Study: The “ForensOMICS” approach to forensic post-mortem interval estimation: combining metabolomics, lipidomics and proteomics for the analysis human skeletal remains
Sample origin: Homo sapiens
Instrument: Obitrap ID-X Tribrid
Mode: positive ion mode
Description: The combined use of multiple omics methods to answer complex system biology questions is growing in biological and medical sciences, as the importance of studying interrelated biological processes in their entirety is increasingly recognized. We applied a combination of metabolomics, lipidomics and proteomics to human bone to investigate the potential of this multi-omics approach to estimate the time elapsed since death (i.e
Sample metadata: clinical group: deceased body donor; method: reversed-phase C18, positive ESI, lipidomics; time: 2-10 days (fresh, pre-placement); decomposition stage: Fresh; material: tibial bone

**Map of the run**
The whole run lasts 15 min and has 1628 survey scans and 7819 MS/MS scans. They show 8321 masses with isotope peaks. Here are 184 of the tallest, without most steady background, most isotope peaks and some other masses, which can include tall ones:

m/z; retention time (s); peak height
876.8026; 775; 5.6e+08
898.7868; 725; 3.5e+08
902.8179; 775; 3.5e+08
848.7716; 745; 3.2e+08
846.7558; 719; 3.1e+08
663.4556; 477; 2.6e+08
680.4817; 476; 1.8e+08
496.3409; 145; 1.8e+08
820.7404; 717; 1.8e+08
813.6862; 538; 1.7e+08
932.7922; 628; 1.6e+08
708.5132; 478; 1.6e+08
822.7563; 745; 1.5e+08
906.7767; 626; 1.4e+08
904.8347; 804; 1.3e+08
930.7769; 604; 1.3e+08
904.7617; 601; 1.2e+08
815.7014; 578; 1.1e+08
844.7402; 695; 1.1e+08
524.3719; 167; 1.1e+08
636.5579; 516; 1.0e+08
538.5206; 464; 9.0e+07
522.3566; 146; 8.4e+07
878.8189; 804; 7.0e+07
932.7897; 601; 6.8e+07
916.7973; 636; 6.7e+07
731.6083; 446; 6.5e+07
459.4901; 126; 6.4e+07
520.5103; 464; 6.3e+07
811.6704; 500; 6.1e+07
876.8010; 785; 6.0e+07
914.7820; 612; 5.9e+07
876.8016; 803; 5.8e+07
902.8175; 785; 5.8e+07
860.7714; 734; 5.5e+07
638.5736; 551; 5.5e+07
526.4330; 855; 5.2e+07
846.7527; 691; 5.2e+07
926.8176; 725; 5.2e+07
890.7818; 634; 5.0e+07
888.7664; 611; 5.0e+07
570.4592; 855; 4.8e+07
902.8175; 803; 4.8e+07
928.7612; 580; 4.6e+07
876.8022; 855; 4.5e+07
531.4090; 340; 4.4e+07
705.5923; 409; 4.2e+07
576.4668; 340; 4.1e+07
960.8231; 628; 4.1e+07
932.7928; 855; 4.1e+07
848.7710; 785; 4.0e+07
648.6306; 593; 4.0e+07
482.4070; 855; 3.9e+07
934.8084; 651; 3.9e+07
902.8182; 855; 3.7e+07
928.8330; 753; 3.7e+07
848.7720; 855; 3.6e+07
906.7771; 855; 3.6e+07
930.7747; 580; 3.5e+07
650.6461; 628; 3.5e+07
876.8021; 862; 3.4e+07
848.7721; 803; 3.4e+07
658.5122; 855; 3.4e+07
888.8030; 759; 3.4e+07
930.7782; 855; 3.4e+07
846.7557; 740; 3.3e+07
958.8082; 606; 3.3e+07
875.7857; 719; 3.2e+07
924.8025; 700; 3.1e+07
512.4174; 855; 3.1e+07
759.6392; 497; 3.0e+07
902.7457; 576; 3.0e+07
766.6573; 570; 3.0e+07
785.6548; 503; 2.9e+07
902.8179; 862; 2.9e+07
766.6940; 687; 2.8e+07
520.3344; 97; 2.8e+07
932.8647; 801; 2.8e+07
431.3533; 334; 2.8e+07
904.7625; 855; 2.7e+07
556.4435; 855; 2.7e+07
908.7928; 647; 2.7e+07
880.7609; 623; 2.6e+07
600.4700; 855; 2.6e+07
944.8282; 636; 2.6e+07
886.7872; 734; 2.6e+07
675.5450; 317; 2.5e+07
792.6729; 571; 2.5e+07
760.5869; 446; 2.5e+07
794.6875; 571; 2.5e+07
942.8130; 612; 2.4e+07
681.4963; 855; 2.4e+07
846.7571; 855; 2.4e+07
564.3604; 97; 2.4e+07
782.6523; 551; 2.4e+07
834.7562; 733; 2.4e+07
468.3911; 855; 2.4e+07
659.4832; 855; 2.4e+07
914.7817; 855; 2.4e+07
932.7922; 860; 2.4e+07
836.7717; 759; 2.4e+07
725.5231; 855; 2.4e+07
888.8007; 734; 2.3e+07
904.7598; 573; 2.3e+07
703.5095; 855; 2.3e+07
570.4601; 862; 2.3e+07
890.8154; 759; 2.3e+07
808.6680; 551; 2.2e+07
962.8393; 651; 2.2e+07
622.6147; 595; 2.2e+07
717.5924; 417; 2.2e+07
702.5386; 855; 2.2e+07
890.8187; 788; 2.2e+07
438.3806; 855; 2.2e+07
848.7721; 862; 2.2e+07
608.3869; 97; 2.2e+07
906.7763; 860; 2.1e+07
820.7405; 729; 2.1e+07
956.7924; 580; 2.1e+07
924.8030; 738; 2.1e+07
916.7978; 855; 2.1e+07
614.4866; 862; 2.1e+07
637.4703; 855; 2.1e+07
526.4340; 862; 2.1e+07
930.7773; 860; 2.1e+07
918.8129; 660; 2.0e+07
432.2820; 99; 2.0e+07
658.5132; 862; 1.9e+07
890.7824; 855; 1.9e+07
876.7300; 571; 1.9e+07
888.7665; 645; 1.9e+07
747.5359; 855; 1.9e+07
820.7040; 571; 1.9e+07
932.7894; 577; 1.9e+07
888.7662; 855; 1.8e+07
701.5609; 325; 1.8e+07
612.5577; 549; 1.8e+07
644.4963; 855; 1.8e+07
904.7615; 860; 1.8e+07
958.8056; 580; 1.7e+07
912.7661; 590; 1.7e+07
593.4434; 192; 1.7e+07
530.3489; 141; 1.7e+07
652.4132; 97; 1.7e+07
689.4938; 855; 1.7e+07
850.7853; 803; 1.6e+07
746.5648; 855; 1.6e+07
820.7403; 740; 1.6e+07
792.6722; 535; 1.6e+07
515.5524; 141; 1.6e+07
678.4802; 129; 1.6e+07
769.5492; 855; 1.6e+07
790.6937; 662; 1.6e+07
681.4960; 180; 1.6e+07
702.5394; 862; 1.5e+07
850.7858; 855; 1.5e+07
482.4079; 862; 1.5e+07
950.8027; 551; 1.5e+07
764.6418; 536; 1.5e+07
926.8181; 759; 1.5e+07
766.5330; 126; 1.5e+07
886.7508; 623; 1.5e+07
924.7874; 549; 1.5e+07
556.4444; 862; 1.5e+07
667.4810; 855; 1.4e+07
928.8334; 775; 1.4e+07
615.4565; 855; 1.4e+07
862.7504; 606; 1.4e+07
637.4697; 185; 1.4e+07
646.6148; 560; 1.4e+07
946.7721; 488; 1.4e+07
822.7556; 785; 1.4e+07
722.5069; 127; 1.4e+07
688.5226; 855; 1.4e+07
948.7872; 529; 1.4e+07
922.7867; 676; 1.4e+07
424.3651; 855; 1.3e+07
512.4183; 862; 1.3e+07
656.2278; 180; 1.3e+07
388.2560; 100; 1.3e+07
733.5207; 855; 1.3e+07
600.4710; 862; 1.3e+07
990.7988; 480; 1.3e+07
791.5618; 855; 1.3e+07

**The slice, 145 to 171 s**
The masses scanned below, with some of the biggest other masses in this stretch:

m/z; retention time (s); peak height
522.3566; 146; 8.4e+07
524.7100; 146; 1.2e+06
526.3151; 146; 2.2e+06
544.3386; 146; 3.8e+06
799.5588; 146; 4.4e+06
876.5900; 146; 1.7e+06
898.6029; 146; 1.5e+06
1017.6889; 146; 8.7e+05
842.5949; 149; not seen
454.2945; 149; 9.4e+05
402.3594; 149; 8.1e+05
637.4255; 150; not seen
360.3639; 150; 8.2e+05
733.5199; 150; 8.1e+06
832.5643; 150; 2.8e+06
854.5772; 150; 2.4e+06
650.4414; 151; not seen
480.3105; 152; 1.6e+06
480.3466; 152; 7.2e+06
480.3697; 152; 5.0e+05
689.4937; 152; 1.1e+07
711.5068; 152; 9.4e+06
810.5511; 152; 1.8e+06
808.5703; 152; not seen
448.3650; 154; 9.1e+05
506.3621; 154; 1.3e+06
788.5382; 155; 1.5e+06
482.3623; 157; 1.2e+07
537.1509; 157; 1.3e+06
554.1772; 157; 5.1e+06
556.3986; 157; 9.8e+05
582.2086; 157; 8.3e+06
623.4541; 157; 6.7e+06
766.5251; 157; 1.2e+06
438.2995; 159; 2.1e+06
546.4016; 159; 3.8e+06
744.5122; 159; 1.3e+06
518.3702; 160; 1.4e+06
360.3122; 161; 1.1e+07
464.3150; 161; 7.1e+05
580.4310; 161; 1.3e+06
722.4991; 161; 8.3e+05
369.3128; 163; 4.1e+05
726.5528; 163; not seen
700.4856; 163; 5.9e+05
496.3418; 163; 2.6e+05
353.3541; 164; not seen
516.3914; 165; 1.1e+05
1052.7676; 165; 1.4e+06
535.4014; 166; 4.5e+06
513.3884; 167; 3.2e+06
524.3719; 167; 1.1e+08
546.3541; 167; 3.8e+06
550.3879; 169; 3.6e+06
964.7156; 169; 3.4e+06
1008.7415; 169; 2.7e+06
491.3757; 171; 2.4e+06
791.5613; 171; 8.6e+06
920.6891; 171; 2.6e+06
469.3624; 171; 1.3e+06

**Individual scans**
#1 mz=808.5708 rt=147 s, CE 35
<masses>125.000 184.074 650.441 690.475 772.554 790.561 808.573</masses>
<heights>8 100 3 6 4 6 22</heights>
Ion C42H83NO11P+, likely [M+H]+ of C42H82NO11P; structure open. Confidence 0.76.
Peak formulas, by exact mass:
  808.573 precursor
  790.561 C42H81NO10P+
  184.074 C5H15NO4P+
  125.000 C2H6O4P+
Ranked candidates for C42H82NO11P [M+H]+:
  CCCCCCCCCCCCCCCC(=O)OCC(COP(=O)([O-])OCC[N+](C)(C)C)OC(=O)CCCCCCCC1OOC(CCCCCCCC)O1 0.44
  other 0.56

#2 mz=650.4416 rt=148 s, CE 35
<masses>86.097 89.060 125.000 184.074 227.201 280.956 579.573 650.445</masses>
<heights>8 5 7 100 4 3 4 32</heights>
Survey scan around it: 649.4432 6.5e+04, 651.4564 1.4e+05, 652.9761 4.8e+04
Tentatively the lipid PC 25:1;O (C33H65NO9P, [M]+). Confidence 0.69.
Peak formulas, by exact mass:
  650.445 precursor
  227.201 C14H27O2+
  184.074 C5H15NO4P+
  125.000 C2H6O4P+
  86.097 C5H12N+

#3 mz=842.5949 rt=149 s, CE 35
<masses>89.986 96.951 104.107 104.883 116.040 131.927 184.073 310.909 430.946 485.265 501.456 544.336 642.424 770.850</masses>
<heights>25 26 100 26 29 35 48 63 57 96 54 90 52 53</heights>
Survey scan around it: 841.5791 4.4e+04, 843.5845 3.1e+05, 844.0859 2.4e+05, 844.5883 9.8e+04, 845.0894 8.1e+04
Ion formula probably C46H85NO10P+. A better scan would help confirm this. Confidence 0.78.
Peak formulas, by exact mass:
  501.456 C33H59NO2+•
  485.265 C25H42O7P+
  184.073 C5H15NO4P+
  104.107 C5H14NO+

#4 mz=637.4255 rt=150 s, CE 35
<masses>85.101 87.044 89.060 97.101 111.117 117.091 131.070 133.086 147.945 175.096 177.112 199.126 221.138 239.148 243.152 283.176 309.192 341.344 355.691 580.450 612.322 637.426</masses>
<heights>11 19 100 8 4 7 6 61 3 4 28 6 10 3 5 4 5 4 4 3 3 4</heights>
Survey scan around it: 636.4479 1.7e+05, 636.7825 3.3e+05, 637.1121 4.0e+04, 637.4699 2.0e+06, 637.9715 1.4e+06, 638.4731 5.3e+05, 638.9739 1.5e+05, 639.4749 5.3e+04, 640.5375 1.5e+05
Fragments with one fitting formula: 131.070 C6H11O3+, 117.091 C6H13O2+, 97.101 C7H13+, 89.060 C4H9O2+, 87.044 C4H7O2+, 85.101 C6H13+.

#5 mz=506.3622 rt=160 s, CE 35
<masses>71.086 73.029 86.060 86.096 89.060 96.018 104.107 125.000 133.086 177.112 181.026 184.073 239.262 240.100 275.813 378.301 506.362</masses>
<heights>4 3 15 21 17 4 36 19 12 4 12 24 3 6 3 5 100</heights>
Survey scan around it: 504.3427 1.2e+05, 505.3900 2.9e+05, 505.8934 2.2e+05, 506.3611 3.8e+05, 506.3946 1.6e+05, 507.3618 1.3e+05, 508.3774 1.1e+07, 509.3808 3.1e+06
Probably LPC O-18:2, C26H52NO6P, as [M+H]+. Confidence 0.72. The spectrum may be mixed.
Peak formulas, by exact mass:
  506.362 precursor
  378.301 C23H40NO3+
  240.100 C8H19NO5P+
  184.073 C5H15NO4P+
  181.026 C5H10O5P+
  125.000 C2H6O4P+
  104.107 C5H14NO+
  86.096 C5H12N+
  86.060 C4H8NO+
  73.029 C3H5O2+
  71.086 C5H11+

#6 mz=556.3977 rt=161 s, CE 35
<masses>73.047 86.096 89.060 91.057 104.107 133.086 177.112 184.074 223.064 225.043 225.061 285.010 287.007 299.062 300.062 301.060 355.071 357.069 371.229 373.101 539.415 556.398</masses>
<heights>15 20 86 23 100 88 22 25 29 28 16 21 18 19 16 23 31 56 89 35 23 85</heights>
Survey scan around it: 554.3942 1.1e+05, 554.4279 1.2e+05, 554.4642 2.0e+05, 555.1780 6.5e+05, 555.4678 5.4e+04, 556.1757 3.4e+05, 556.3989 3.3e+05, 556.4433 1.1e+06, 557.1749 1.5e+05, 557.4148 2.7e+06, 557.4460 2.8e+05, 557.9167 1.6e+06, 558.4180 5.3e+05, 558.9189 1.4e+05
Fragments with one fitting formula: 104.107 C5H14NO+, 89.060 C4H9O2+, 86.096 C5H12N+. The spectrum may be mixed.

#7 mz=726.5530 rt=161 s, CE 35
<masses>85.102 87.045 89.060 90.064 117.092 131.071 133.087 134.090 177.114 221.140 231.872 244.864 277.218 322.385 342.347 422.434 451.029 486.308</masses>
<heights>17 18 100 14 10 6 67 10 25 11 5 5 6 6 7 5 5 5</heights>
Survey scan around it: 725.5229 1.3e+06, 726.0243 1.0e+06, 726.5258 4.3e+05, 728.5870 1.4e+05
Fragments with one fitting formula: 89.060 C4H9O2+, 87.045 C4H7O2+, 85.102 C6H13+.

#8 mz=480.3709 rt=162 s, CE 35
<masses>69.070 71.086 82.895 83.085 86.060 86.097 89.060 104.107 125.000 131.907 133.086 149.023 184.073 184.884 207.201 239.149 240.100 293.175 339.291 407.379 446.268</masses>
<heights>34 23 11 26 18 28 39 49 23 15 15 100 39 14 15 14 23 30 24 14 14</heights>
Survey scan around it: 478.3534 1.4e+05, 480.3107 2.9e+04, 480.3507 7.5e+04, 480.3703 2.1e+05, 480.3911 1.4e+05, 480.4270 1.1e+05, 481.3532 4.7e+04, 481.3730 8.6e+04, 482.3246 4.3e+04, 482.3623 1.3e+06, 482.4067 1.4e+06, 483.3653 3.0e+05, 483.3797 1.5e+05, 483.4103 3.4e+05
Fragments with one fitting formula: 104.107 C5H14NO+, 89.060 C4H9O2+, 86.097 C5H12N+, 86.060 C4H8NO+, 83.085 C6H11+, 71.086 C5H11+, 69.070 C5H9+. The spectrum may be mixed.

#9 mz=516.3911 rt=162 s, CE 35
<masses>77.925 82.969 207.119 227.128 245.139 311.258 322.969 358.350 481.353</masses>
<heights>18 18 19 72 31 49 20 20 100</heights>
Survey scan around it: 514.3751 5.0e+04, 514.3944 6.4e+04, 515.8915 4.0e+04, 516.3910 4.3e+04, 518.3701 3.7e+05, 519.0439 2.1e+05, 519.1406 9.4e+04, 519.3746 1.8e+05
Ion formula probably C28H54NO7+.
Peak formulas, by exact mass:
  481.353 C28H49O6+
  311.258 C19H35O3+
  245.139 C12H21O5+
  227.128 C12H19O4+

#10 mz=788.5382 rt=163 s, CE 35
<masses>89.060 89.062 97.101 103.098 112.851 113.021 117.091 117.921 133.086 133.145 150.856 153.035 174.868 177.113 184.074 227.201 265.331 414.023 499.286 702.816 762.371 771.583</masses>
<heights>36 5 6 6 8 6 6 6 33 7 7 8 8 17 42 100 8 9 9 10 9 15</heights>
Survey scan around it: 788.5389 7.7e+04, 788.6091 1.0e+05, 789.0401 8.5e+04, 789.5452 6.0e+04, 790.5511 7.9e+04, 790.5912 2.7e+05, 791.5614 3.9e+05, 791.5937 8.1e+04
Fragments with one fitting formula: 133.145 C5H17N4+, 117.091 C6H13O2+, 103.098 C3H11N4+, 97.101 C7H13+, 89.060 C4H9O2+. The spectrum may be mixed.

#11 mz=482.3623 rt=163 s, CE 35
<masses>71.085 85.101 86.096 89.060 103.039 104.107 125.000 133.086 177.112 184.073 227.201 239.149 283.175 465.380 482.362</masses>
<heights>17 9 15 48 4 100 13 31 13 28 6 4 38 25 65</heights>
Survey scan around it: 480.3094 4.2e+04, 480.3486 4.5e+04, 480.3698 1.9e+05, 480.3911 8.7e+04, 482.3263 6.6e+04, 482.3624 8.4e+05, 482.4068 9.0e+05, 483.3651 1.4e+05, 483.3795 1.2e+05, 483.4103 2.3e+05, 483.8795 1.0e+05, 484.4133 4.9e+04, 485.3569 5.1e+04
Ion C24H53NO6P+, likely [M+H]+ of C24H52NO6P; structure open. Confidence 0.92. The spectrum may be mixed.
Peak formulas, by exact mass:
  482.362 precursor
  227.201 C14H27O2+
  184.073 C5H15NO4P+
  125.000 C2H6O4P+
  104.107 C5H14NO+
  103.039 C4H7O3+
  86.096 C5H12N+
  85.101 C6H13+
  71.085 C5H11+

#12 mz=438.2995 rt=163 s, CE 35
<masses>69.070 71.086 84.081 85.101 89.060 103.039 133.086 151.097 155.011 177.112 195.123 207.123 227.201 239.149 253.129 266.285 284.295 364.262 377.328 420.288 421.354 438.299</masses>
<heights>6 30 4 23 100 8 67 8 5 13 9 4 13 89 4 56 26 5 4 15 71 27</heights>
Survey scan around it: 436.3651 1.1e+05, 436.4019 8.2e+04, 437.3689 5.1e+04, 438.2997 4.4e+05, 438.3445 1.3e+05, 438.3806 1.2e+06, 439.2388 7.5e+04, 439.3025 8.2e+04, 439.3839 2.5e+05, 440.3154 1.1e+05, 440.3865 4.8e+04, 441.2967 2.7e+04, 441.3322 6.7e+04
Ion formula probably C21H45NO6P+. Confidence 0.53. The spectrum may be mixed.
Peak formulas, by exact mass:
  438.299 precursor
  420.288 C21H43NO5P+
  364.262 C18H39NO4P+
  284.295 C18H38NO+
  266.285 C18H36N+
  227.201 C14H27O2+
  155.011 C3H8O5P+
  103.039 C4H7O3+
  85.101 C6H13+
  71.086 C5H11+
  69.070 C5H9+

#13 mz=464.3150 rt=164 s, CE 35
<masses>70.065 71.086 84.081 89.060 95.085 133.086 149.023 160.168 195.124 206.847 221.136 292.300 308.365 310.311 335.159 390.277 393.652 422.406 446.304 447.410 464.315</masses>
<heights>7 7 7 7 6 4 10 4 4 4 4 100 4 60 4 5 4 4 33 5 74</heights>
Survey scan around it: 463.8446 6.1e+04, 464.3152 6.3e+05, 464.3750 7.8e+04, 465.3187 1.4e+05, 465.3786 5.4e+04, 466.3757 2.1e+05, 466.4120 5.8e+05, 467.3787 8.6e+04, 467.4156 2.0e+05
Probably LPE O-18:2, C23H46NO6P, as [M+H]+. Confidence 0.79.
Peak formulas, by exact mass:
  464.315 precursor
  446.304 C23H45NO5P+
  390.277 C20H41NO4P+
  310.311 C20H40NO+
  292.300 C20H38N+
  149.023 C8H5O3+
  95.085 C7H11+
  84.081 C5H10N+
  71.086 C5H11+
  70.065 C4H8N+

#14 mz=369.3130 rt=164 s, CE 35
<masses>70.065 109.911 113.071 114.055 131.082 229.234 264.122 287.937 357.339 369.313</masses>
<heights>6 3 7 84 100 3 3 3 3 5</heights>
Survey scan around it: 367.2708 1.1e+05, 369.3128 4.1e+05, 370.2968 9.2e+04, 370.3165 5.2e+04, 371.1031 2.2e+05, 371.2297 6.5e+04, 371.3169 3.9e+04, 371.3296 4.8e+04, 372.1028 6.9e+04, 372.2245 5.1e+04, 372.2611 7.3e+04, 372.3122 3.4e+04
Ion C21H41N2O3+, likely [M+H]+ of C21H40N2O3; structure open. Confidence 0.77.
Peak formulas, by exact mass:
  369.313 precursor
  131.082 C5H11N2O2+
  114.055 C5H8NO2+
  113.071 C5H9N2O+
  70.065 C4H8N+
Ranked candidates for C21H40N2O3 [M+H]+:
  CCCCCCCCCCCCCCCC(=O)NCCN1CCOC1=O (in silico) 0.19
  other 0.81

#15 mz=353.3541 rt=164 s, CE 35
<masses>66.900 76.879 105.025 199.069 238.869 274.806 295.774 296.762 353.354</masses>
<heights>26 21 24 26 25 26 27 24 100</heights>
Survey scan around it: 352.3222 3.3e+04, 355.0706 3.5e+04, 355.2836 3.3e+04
Ion formula probably C22H45N2O+. A better scan would help confirm this. Some main peaks are unassigned, so the spectrum may be mixed.

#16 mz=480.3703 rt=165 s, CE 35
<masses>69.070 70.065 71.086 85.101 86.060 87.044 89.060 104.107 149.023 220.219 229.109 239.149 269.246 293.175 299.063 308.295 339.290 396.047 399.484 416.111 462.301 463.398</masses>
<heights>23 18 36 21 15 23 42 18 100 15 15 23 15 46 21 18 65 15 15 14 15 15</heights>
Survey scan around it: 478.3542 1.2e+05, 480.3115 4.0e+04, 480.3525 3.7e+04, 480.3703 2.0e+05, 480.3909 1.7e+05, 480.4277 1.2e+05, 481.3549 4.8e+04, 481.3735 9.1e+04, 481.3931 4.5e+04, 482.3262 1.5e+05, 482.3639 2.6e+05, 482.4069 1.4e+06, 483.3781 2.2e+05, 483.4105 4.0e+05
Ion formula probably C28H50NO5+. Confidence 0.52. The spectrum may be mixed.
Peak formulas, by exact mass:
  339.290 C21H39O3+
  308.295 C20H38NO+
  293.175 C17H25O4+
  229.109 C14H15NO2+•
  149.023 C8H5O3+
  104.107 C5H14NO+
  87.044 C4H7O2+
  86.060 C4H8NO+
  85.101 C6H13+
  71.086 C5H11+
  70.065 C4H8N+
  69.070 C5H9+

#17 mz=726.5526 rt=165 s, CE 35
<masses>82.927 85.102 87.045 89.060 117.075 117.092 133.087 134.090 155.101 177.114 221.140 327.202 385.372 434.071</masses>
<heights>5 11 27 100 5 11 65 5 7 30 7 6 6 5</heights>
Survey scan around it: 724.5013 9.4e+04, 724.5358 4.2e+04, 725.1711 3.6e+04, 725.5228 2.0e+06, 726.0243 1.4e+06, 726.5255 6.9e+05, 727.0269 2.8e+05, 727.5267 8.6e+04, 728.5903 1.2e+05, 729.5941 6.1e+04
Fragments with one fitting formula: 89.060 C4H9O2+, 87.045 C4H7O2+, 85.102 C6H13+.

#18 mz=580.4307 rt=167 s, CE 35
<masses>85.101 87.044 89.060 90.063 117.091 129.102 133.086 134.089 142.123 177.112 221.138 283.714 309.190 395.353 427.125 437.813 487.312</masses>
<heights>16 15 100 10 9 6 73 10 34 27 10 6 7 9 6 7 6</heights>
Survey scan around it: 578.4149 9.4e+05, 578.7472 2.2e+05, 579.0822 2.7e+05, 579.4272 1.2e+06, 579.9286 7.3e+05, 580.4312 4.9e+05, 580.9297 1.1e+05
Fragments with one fitting formula: 142.123 C8H16NO+, 129.102 C6H13N2O+, 117.091 C6H13O2+, 89.060 C4H9O2+, 87.044 C4H7O2+, 85.101 C6H13+. The spectrum may be mixed.

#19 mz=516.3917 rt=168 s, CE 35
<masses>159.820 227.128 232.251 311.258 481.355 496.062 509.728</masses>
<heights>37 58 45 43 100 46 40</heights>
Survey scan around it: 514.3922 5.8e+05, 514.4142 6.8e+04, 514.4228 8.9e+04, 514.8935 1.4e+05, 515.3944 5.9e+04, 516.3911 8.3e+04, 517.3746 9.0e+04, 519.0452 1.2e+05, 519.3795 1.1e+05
Ion formula probably C28H54NO7+. A better scan would help confirm this.

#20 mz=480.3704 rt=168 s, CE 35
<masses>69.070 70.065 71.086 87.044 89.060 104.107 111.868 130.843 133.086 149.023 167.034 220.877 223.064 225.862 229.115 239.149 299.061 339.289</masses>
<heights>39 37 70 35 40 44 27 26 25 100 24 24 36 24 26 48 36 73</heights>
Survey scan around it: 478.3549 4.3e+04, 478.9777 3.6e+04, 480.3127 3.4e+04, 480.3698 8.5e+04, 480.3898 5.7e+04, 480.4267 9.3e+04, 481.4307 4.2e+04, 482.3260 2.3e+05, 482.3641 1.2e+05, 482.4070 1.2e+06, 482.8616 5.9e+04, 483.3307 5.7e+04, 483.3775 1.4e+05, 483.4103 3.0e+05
Ion formula probably C28H50NO5+. A better scan would help confirm this. Confidence 0.74. The spectrum may be mixed.
Peak formulas, by exact mass:
  339.289 C21H39O3+
  167.034 C8H7O4+
  149.023 C8H5O3+
  87.044 C4H7O2+
  71.086 C5H11+
  69.070 C5H9+

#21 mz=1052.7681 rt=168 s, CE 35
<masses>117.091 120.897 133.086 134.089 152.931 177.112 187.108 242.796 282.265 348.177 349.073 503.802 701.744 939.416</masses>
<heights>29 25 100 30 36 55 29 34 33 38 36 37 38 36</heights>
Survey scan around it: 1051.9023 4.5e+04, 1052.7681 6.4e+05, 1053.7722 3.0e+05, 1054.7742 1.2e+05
Fragments with one fitting formula: 117.091 C6H13O2+.

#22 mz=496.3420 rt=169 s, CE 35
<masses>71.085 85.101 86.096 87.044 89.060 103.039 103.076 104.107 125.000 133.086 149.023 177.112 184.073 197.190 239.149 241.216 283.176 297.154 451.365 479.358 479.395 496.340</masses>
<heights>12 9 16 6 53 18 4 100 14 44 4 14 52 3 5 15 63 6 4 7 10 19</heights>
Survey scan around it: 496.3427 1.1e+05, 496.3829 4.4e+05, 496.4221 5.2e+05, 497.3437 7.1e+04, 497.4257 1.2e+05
Fragments with one fitting formula: 104.107 C5H14NO+, 103.039 C4H7O3+, 89.060 C4H9O2+, 87.044 C4H7O2+, 86.096 C5H12N+, 85.101 C6H13+, 71.085 C5H11+. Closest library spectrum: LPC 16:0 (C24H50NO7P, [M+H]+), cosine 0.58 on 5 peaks; too weak to name it. The spectrum may be mixed.

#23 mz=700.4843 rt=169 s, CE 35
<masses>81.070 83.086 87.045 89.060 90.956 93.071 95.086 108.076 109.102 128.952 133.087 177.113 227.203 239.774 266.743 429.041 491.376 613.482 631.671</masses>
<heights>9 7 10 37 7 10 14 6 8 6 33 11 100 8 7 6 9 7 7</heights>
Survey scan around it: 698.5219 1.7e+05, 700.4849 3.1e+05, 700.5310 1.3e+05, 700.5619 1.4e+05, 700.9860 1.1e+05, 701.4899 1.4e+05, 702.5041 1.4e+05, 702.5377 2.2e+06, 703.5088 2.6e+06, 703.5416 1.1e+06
The ion is C34H70NO13+. A better scan would help confirm this. Confidence 0.94. The spectrum may be mixed.
Peak formulas, by exact mass:
  177.113 C8H17O4+
  109.102 C8H13+
  95.086 C7H11+
  93.071 C7H9+
  89.060 C4H9O2+
  87.045 C4H7O2+
  83.086 C6H11+
  81.070 C6H9+

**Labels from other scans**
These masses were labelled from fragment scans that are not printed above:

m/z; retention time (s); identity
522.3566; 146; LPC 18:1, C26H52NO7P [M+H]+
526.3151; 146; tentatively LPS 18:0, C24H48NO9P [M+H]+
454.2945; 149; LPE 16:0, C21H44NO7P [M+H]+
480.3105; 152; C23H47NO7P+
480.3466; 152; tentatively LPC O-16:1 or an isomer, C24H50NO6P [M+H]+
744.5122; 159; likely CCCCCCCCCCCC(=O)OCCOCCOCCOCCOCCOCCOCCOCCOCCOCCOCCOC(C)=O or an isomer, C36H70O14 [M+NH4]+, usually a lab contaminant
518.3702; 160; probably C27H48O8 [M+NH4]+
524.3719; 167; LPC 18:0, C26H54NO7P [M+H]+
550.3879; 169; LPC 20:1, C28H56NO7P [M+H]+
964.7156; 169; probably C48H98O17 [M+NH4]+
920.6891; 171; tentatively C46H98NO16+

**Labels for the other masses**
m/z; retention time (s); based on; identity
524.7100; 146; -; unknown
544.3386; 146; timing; probably [M+Na]+ of the molecule that gives 522.3566 (LPC 18:1)
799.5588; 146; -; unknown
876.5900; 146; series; likely an ethoxylated polymer, in a series 44.026 Da apart in neutral mass
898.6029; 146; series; likely an ethoxylated polymer, in a series 44.026 Da apart in neutral mass
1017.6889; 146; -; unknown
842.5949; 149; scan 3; tentatively C46H85NO10P+ (not in the survey scan, so doubtful)
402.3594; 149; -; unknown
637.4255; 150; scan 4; unknown
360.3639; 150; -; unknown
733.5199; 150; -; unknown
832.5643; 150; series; likely an ethoxylated polymer, in a series 44.026 Da apart in neutral mass
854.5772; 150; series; likely an ethoxylated polymer, in a series 44.026 Da apart in neutral mass
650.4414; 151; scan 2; tentatively PC 25:1;O, C33H65NO9P [M]+ (not in the survey scan, so doubtful)
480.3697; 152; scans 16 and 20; tentatively C28H50NO5+ (the spectrum may be mixed)
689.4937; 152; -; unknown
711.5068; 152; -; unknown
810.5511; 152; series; likely an ethoxylated polymer, in a series 44.026 Da apart in neutral mass
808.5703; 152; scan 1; probably C42H82NO11P [M+H]+ (not in the survey scan, so doubtful)
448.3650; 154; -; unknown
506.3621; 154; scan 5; likely LPC O-18:2, C26H52NO6P [M+H]+ (the spectrum may be mixed)
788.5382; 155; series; likely an ethoxylated polymer, in a series 44.026 Da apart in neutral mass
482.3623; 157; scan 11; probably C24H52NO6P [M+H]+ (the spectrum may be mixed)
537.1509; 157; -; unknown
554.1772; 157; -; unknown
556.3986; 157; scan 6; unknown
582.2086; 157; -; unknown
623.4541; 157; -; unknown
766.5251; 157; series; likely an ethoxylated polymer, in a series 44.026 Da apart in neutral mass
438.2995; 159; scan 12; tentatively C21H45NO6P+ (the spectrum may be mixed)
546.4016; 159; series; likely an ethoxylated polymer, in a series 44.026 Da apart in neutral mass
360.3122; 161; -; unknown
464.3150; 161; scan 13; likely LPE O-18:2, C23H46NO6P [M+H]+
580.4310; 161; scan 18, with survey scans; probably an isotope peak of 579.4278
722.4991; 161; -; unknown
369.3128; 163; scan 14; probably C21H40N2O3 [M+H]+
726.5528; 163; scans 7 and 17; unknown
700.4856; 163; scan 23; probably C34H70NO13+ (the spectrum may be mixed)
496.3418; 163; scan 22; unknown
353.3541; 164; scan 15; tentatively C22H45N2O+ (the spectrum may be mixed) (not in the survey scan, so doubtful)
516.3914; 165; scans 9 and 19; tentatively C28H54NO7+
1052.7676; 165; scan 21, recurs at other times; unknown (perhaps background, or a peak's tail)
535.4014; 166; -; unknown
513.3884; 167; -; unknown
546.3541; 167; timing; probably [M+Na]+ of the molecule that gives 524.3719 (LPC 18:0)
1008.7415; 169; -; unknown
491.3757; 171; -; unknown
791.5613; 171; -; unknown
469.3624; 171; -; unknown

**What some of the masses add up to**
- At 146 s, 2 masses probably come from one molecule, LPC 18:1 (C26H52NO7P): 522.3566 [M+H]+ and 544.3386 [M+Na]+.
- At 167 s, 2 masses probably come from one molecule, LPC 18:0 (C26H54NO7P): 524.3719 [M+H]+ and 546.3541 [M+Na]+.